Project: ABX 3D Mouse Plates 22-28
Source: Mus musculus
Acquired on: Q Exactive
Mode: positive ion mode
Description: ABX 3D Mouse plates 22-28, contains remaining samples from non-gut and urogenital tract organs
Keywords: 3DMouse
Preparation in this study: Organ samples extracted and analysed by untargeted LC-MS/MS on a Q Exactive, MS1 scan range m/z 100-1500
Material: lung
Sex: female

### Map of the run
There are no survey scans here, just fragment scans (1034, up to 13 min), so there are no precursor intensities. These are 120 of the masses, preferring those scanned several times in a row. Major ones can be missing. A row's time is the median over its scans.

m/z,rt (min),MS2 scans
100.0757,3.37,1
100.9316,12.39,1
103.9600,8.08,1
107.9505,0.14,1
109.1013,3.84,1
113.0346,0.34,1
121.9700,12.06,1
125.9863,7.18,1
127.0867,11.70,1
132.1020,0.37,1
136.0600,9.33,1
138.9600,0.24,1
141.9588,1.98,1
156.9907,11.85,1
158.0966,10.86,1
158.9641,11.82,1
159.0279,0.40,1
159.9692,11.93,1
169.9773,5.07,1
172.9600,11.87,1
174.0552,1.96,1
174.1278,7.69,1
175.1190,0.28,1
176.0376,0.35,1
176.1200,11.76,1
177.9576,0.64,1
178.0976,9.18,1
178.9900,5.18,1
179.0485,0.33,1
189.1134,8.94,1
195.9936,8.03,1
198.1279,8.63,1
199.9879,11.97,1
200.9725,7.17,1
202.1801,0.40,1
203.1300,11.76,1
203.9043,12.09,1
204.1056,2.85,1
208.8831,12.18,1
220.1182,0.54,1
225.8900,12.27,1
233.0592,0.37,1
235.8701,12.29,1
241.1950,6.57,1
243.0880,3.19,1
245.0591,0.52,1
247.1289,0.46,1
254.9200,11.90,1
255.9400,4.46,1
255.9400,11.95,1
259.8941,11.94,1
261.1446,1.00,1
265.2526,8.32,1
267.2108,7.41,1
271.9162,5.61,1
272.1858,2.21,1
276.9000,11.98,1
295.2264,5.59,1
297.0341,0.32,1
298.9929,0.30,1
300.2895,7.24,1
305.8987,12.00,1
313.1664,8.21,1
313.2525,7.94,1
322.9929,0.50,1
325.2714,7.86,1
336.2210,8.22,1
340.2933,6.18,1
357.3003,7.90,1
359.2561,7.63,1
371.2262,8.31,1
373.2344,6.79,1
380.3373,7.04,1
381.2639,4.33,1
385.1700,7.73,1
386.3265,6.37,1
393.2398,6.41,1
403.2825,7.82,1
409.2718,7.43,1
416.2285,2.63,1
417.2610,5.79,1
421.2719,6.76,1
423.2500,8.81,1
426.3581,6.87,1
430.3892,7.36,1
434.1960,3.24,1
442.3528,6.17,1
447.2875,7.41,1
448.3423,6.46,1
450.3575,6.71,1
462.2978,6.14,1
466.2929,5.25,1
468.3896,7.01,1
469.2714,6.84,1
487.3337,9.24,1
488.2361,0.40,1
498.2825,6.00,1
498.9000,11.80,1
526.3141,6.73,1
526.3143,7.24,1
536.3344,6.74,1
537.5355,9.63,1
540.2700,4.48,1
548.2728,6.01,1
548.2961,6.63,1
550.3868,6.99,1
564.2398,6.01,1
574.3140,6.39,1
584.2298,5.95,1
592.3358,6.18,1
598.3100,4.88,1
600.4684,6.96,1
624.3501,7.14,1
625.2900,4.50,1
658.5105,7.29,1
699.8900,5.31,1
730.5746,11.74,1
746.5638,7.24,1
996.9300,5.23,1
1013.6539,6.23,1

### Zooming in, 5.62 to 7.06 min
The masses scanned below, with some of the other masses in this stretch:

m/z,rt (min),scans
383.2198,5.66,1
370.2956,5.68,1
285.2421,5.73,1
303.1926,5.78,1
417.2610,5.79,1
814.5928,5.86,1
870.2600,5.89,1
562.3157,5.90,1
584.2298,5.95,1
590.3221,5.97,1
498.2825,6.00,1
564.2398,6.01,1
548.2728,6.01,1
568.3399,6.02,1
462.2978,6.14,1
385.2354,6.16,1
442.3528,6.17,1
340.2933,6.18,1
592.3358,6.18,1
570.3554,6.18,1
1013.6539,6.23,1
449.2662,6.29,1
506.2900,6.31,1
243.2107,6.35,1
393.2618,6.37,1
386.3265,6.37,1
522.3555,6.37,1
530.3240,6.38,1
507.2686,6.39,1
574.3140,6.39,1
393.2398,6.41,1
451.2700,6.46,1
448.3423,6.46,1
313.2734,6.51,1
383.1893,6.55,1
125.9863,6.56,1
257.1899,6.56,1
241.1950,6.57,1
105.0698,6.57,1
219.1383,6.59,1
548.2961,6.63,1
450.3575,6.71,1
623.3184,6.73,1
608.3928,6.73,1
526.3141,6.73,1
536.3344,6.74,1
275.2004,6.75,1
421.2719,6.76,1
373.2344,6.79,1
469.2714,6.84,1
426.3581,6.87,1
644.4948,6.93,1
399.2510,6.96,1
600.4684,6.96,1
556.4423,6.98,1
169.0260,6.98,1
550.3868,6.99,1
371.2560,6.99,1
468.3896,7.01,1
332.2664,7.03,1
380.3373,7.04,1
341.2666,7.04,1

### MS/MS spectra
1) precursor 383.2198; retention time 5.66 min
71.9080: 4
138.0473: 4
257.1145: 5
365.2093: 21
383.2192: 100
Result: The ion is C22H32NaO4+. Estimated probability 0.92.
Fragment ions: 383.2192 C22H32NaO4+ precursor; 365.2093 C22H30NaO3+; 257.1145 C14H18NaO3+; 138.0473 C11H6+•

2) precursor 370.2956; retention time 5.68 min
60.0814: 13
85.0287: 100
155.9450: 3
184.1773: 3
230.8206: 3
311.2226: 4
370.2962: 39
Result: CAR 14:1, C21H39NO4, [M+H]+; acylcarnitine by its class-specific fragments.
Fragment ions: 370.2962 C21H40NO4+ precursor; 311.2226 C18H31O4+; 85.0287 C4H5O2+; 60.0814 C3H10N+

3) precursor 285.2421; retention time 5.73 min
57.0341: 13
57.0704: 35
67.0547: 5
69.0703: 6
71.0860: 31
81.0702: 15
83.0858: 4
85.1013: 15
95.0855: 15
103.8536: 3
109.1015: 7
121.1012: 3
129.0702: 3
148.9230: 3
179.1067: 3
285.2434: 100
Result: C17H33O3+; most likely C17H34O4 as [M+H-H2O]+. No structure assigned. Estimated probability 0.84.
Fragment ions: 285.2434 C17H33O3+ precursor; 121.1012 C9H13+; 109.1015 C8H13+; 95.0855 C7H11+; 85.1013 C6H13+; 83.0858 C6H11+; 81.0702 C6H9+; 71.0860 C5H11+; 69.0703 C5H9+; 67.0547 C5H7+; 57.0704 C4H9+; 57.0341 C3H5O+

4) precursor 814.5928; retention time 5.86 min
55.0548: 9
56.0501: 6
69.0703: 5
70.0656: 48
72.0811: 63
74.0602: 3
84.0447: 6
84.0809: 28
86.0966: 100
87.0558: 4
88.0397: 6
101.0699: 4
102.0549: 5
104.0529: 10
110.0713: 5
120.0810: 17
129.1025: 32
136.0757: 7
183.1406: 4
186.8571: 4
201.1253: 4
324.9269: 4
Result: Small ions: 136.0757 C8H10NO+, 129.1025 C6H13N2O+, 120.0810 C8H10N+, 110.0713 C5H8N3+, 102.0549 C4H8NO2+, 88.0397 C3H6NO2+, 86.0966 C5H12N+, 84.0809 C5H10N+, 84.0447 C4H6NO+, 72.0811 C4H10N+, 70.0656 C4H8N+, 69.0703 C5H9+, 56.0501 C3H6N+, 55.0548 C4H7+. Commonly read as 120.0810 (phenylalanine immonium), 86.0966 (leucine or isoleucine immonium), 84.0809 (lysine or pipecolate immonium), though other structures fit. Formula: undetermined. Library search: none.

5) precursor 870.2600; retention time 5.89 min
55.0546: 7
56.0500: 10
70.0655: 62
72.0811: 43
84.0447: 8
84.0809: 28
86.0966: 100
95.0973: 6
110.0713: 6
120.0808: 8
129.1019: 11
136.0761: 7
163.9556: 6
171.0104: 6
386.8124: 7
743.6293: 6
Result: Small ions: 136.0761 C8H10NO+, 120.0808 C8H10N+, 110.0713 C5H8N3+, 86.0966 C5H12N+, 84.0809 C5H10N+, 84.0447 C4H6NO+, 72.0811 C4H10N+, 70.0655 C4H8N+, 56.0500 C3H6N+, 55.0546 C4H7+. Commonly read as 86.0966 (leucine or isoleucine immonium), 84.0809 (lysine or pipecolate immonium), 70.0655 (proline immonium), though other structures fit. Formula: undetermined. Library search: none.

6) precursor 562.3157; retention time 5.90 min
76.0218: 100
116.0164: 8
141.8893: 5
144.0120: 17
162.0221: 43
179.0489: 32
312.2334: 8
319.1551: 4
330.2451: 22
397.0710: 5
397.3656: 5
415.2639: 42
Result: 3-hydroxyhexadecanoyl glutathione, CCCCCCCCCCCCCC(O)CC(=O)NC(CCC(=O)NC(CS)C(=O)NCC(=O)O)C(=O)O or a close isomer (C26H47N3O8S, [M+H]+). Estimated probability 0.96. Likely class: Carboxylic acids and derivatives.
Fragment ions: 415.2639 C21H39N2O4S+; 162.0221 C5H8NO3S+; 144.0120 C5H6NO2S+; 116.0164 C4H6NOS+; 76.0218 C2H6NS+

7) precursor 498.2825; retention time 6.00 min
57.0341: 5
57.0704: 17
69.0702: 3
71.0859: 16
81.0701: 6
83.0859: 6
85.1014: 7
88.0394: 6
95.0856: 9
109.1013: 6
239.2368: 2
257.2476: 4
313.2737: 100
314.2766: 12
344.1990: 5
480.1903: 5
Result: The ion is C22H45NO9P+. Estimated probability 1.00. Likely class: Glycerophospholipids.
Fragment ions: 313.2737 C19H37O3+; 257.2476 C16H33O2+; 109.1013 C8H13+; 95.0856 C7H11+; 88.0394 C3H6NO2+; 85.1014 C6H13+; 83.0859 C6H11+; 81.0701 C6H9+; 71.0859 C5H11+; 57.0704 C4H9+; 57.0341 C3H5O+

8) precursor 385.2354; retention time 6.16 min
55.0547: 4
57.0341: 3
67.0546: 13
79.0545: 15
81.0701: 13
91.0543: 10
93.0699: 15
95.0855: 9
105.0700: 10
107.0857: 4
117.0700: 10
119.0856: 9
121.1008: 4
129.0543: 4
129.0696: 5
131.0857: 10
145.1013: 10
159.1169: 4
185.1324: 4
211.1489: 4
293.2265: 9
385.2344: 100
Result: Best ion formula, uncertain: C22H34NaO4+. Estimated probability 0.68.
Fragment ions: 385.2344 C22H34NaO4+ precursor; 293.2265 C22H29+; 211.1489 C16H19+; 185.1324 C14H17+; 159.1169 C12H15+; 145.1013 C11H13+; 131.0857 C10H11+; 129.0696 C10H9+; 129.0543 C6H9O3+; 121.1008 C9H13+; 119.0856 C9H11+; 117.0700 C9H9+; 107.0857 C8H11+; 105.0700 C8H9+; 95.0855 C7H11+; 93.0699 C7H9+; 91.0543 C7H7+; 81.0701 C6H9+; 79.0545 C6H7+; 67.0546 C5H7+; 57.0341 C3H5O+; 55.0547 C4H7+

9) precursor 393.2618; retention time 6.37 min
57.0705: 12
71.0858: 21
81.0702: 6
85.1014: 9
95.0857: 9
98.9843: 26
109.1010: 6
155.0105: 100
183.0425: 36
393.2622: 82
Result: The ion is C21H38NaO5+. Another ion of the same compound would help confirm this. Estimated probability 0.93.
Fragment ions: 393.2622 C21H38NaO5+ precursor; 109.1010 C8H13+; 95.0857 C7H11+; 85.1014 C6H13+; 81.0702 C6H9+; 71.0858 C5H11+; 57.0705 C4H9+

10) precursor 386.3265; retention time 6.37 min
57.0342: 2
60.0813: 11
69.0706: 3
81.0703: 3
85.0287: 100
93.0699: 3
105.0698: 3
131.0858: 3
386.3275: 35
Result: The ion is C22H44NO4+. Estimated probability 1.00. Likely class: Fatty Acyls.
Fragment ions: 386.3275 C22H44NO4+ precursor; 85.0287 C4H5O2+; 60.0813 C3H10N+

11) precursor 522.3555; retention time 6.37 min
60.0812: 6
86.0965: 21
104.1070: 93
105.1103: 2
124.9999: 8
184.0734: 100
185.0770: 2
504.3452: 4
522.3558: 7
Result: Fragments are those of a lysophosphatidylcholine. Mass fits LPC 18:1, C26H52NO7P, as [M+H]+.
Fragment ions: 522.3558 C26H53NO7P+ precursor; 184.0734 C5H15NO4P+; 124.9999 C2H6O4P+; 104.1070 C5H14NO+; 86.0965 C5H12N+; 60.0812 C3H10N+

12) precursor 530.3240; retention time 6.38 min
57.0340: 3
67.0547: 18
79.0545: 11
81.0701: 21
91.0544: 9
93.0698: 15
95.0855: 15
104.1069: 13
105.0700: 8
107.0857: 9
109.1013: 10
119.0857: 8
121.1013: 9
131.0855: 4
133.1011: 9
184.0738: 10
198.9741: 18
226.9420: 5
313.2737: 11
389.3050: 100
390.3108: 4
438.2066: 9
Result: The ion is C27H49NO7P+. Estimated probability 1.00. Likely class: Glycerophospholipids.
Fragment ions: 389.3050 C25H41O3+; 313.2737 C19H37O3+; 184.0738 C5H15NO4P+; 133.1011 C10H13+; 121.1013 C9H13+; 119.0857 C9H11+; 109.1013 C8H13+; 107.0857 C8H11+; 105.0700 C8H9+; 104.1069 C5H14NO+; 95.0855 C7H11+; 93.0698 C7H9+; 91.0544 C7H7+; 81.0701 C6H9+; 79.0545 C6H7+; 67.0547 C5H7+

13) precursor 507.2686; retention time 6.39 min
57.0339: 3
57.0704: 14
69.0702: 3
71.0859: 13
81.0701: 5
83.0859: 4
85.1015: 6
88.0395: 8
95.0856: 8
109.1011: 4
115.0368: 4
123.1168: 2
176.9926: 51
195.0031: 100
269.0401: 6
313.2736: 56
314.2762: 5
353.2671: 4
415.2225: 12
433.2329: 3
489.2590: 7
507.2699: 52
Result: Lipid LPG 16:0 (C22H45O9P, [M+Na]+); chains and positions are not fixed. Estimated probability 0.92.
Fragment ions: 507.2699 C22H45NaO9P+ precursor; 489.2590 C22H43NaO8P+; 415.2225 C19H37NaO6P+; 313.2736 C19H37O3+; 269.0401 C6H15NaO8P+; 195.0031 C3H9NaO6P+; 176.9926 C3H7NaO5P+; 115.0368 C3H8NaO3+; 95.0856 C7H11+; 85.1015 C6H13+; 83.0859 C6H11+; 81.0701 C6H9+; 71.0859 C5H11+; 57.0704 C4H9+

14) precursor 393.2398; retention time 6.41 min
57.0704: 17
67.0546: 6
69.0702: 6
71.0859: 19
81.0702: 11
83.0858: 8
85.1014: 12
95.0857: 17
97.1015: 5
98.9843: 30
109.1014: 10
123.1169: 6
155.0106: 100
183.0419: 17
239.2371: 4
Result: The ion is C19H38O6P+. Estimated probability 1.00. Likely class: Glycerophospholipids.
Fragment ions: 183.0419 C5H12O5P+; 155.0106 C3H8O5P+; 123.1169 C9H15+; 109.1014 C8H13+; 98.9843 H4O4P+; 97.1015 C7H13+; 95.0857 C7H11+; 85.1014 C6H13+; 83.0858 C6H11+; 81.0702 C6H9+; 71.0859 C5H11+; 69.0702 C5H9+; 67.0546 C5H7+; 57.0704 C4H9+

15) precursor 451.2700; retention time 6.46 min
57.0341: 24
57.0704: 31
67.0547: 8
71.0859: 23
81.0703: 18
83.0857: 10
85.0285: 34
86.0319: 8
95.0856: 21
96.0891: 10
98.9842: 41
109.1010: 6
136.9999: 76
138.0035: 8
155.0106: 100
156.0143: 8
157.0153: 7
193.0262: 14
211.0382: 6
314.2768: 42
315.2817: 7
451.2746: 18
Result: Small ions: 109.1010 C8H13+, 95.0856 C7H11+, 85.0285 C4H5O2+, 83.0857 C6H11+, 81.0703 C6H9+, 71.0859 C5H11+, 67.0547 C5H7+, 57.0704 C4H9+, 57.0341 C3H5O+. Formula: undetermined. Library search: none.

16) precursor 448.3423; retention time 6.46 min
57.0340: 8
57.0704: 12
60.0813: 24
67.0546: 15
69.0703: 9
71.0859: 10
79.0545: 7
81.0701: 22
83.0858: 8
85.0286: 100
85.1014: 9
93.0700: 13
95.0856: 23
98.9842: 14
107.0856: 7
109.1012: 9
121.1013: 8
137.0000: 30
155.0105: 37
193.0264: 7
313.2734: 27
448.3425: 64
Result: The ion is C27H46NO4+. Estimated probability 1.00. Likely class: Fatty Acyls.
Fragment ions: 448.3425 C27H46NO4+ precursor; 313.2734 C19H37O3+; 121.1013 C9H13+; 109.1012 C8H13+; 107.0856 C8H11+; 95.0856 C7H11+; 93.0700 C7H9+; 85.1014 C6H13+; 85.0286 C4H5O2+; 83.0858 C6H11+; 81.0701 C6H9+; 79.0545 C6H7+; 71.0859 C5H11+; 69.0703 C5H9+; 67.0546 C5H7+; 60.0813 C3H10N+; 57.0704 C4H9+; 57.0340 C3H5O+

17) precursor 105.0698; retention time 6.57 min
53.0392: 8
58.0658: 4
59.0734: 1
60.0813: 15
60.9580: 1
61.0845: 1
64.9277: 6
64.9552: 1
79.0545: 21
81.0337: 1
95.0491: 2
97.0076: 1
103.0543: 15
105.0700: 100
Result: The ion is C8H9+.

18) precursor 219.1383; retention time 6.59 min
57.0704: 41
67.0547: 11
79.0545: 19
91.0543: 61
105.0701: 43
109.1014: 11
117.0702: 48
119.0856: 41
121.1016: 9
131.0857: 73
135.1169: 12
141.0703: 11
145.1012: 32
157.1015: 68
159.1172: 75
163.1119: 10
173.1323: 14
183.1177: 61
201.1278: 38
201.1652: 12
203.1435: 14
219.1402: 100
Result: The ion is C14H19O2+. Estimated probability 1.00.
Fragment ions: 219.1402 C14H19O2+ precursor; 201.1278 C14H17O+; 183.1177 C14H15+; 173.1323 C13H17+; 163.1119 C11H15O+; 159.1172 C12H15+; 157.1015 C12H13+; 145.1012 C11H13+; 141.0703 C11H9+; 135.1169 C10H15+; 131.0857 C10H11+; 121.1016 C9H13+; 119.0856 C9H11+; 117.0702 C9H9+; 109.1014 C8H13+; 105.0701 C8H9+; 91.0543 C7H7+; 79.0545 C6H7+; 67.0547 C5H7+; 57.0704 C4H9+

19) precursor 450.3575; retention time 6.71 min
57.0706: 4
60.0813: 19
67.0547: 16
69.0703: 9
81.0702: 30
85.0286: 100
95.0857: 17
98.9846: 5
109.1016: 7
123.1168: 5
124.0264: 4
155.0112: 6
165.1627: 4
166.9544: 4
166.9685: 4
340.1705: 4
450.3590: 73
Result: The ion is C27H48NO4+. Estimated probability 1.00.
Fragment ions: 450.3590 C27H48NO4+ precursor; 123.1168 C9H15+; 109.1016 C8H13+; 95.0857 C7H11+; 85.0286 C4H5O2+; 81.0702 C6H9+; 69.0703 C5H9+; 67.0547 C5H7+; 60.0813 C3H10N+; 57.0706 C4H9+

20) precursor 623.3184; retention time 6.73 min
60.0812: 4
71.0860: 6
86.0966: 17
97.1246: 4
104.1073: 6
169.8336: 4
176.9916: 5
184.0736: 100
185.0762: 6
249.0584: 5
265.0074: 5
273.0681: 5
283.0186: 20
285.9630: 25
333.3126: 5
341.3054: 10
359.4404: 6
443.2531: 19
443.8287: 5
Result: Small ions: 104.1073 C5H14NO+, 86.0966 C5H12N+, 71.0860 C5H11+. Formula: undetermined. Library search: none.

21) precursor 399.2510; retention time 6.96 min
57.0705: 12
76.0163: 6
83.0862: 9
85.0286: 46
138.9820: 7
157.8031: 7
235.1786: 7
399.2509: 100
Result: C23H36NaO4+; most likely C23H36O4 as [M+Na]+. No structure assigned. Estimated probability 0.70.
Fragment ions: 399.2509 C23H36NaO4+ precursor; 85.0286 C4H5O2+; 83.0862 C6H11+; 57.0705 C4H9+

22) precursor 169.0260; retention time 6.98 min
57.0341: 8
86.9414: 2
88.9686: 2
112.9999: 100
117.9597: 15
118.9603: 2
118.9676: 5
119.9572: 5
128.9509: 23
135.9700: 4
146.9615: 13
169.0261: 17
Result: C4H10O5P+; most likely C4H9O5P as [M+H]+. No structure assigned. Estimated probability 0.91.
Chance of each structure for C4H9O5P [M+H]+: methyl oxiran-2-ylmethyl hydrogen phosphate, COP(=O)(O)OCC1CO1 (13%); COP1(=O)OCC(O)CO1 (3%); none of these (84%)
Fragment ions: 169.0261 C4H10O5P+ precursor; 112.9999 CH6O4P+; 57.0341 C3H5O+

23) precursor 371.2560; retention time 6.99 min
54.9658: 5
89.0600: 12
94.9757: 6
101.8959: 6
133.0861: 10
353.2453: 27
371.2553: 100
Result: Best ion formula, uncertain: C22H36NaO3+. A better scan would help confirm this. Estimated probability 0.74.
Fragment ions: 371.2553 C22H36NaO3+ precursor; 353.2453 C22H34NaO2+

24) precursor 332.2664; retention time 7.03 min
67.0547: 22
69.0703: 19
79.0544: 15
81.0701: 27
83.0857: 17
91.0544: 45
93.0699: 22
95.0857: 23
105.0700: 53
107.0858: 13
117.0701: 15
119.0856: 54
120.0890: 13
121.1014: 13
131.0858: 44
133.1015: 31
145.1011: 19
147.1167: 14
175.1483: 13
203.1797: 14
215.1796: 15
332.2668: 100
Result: Best ion formula, uncertain: C22H35O2+. The selected precursor is its M+1 isotope peak. Estimated probability 0.84.

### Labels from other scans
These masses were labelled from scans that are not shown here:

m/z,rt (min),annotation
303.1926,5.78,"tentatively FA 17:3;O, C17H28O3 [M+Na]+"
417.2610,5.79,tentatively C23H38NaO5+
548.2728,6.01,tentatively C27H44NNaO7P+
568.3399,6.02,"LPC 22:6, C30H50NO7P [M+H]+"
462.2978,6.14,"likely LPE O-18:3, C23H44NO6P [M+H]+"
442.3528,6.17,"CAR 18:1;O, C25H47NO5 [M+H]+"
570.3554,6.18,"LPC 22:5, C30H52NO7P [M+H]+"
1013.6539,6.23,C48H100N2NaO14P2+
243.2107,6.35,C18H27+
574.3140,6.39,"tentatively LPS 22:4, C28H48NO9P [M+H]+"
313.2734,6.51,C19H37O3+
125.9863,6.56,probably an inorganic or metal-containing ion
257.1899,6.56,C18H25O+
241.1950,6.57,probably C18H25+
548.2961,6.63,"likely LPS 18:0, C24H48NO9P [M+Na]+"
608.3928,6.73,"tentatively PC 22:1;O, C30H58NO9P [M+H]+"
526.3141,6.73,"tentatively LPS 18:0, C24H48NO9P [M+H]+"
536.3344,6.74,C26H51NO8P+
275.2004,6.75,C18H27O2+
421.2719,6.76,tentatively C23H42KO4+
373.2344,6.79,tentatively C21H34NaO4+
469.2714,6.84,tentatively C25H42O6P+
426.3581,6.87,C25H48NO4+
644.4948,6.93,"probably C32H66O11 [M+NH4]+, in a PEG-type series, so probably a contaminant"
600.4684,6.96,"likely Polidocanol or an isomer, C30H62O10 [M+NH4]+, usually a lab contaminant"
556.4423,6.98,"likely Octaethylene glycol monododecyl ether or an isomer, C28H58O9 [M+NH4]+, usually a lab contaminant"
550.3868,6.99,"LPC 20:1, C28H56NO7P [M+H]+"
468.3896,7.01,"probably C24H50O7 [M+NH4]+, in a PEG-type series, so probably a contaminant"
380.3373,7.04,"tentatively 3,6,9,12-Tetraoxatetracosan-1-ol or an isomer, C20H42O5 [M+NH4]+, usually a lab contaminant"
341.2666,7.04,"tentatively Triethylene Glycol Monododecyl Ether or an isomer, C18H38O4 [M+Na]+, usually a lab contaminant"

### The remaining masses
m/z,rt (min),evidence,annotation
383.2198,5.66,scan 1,C22H32NaO4+
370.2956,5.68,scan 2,"CAR 14:1, C21H39NO4 [M+H]+"
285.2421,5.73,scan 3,probably C17H34O4 [M+H-H2O]+
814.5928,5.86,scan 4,unknown
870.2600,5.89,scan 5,unknown
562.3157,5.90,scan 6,"3-hydroxyhexadecanoyl glutathione or an isomer, C26H47N3O8S [M+H]+"
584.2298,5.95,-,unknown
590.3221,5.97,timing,probably [M+Na]+ of the molecule that gives 568.3399 (LPC 22:6)
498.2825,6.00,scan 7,C22H45NO9P+
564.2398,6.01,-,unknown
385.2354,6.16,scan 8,tentatively C22H34NaO4+
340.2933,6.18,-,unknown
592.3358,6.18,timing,probably [M+Na]+ of the molecule that gives 570.3554 (LPC 22:5)
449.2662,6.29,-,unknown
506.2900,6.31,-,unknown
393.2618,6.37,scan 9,probably C21H38NaO5+
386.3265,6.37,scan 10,C22H44NO4+
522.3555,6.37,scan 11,"LPC 18:1, C26H52NO7P [M+H]+"
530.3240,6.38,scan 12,C27H49NO7P+
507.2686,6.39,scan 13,"LPG 16:0, C22H45O9P [M+Na]+"
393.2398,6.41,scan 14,C19H38O6P+
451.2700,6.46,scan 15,unknown
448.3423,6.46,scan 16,C27H46NO4+
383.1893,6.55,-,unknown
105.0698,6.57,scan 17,probably C8H9+
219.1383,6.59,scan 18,C14H19O2+
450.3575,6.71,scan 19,C27H48NO4+
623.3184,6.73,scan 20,unknown
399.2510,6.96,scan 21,probably C23H36O4 [M+Na]+
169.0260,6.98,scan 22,probably C4H9O5P [M+H]+
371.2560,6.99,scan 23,tentatively C22H36NaO3+
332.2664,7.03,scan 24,perhaps an isotope peak of C22H35O2+

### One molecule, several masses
- At 6.02 min, 2 masses probably come from one molecule, LPC 22:6 (C30H50NO7P): 568.3399 [M+H]+ and 590.3221 [M+Na]+.
- At 6.18 min, 2 masses probably come from one molecule, LPC 22:5 (C30H52NO7P): 570.3554 [M+H]+ and 592.3358 [M+Na]+.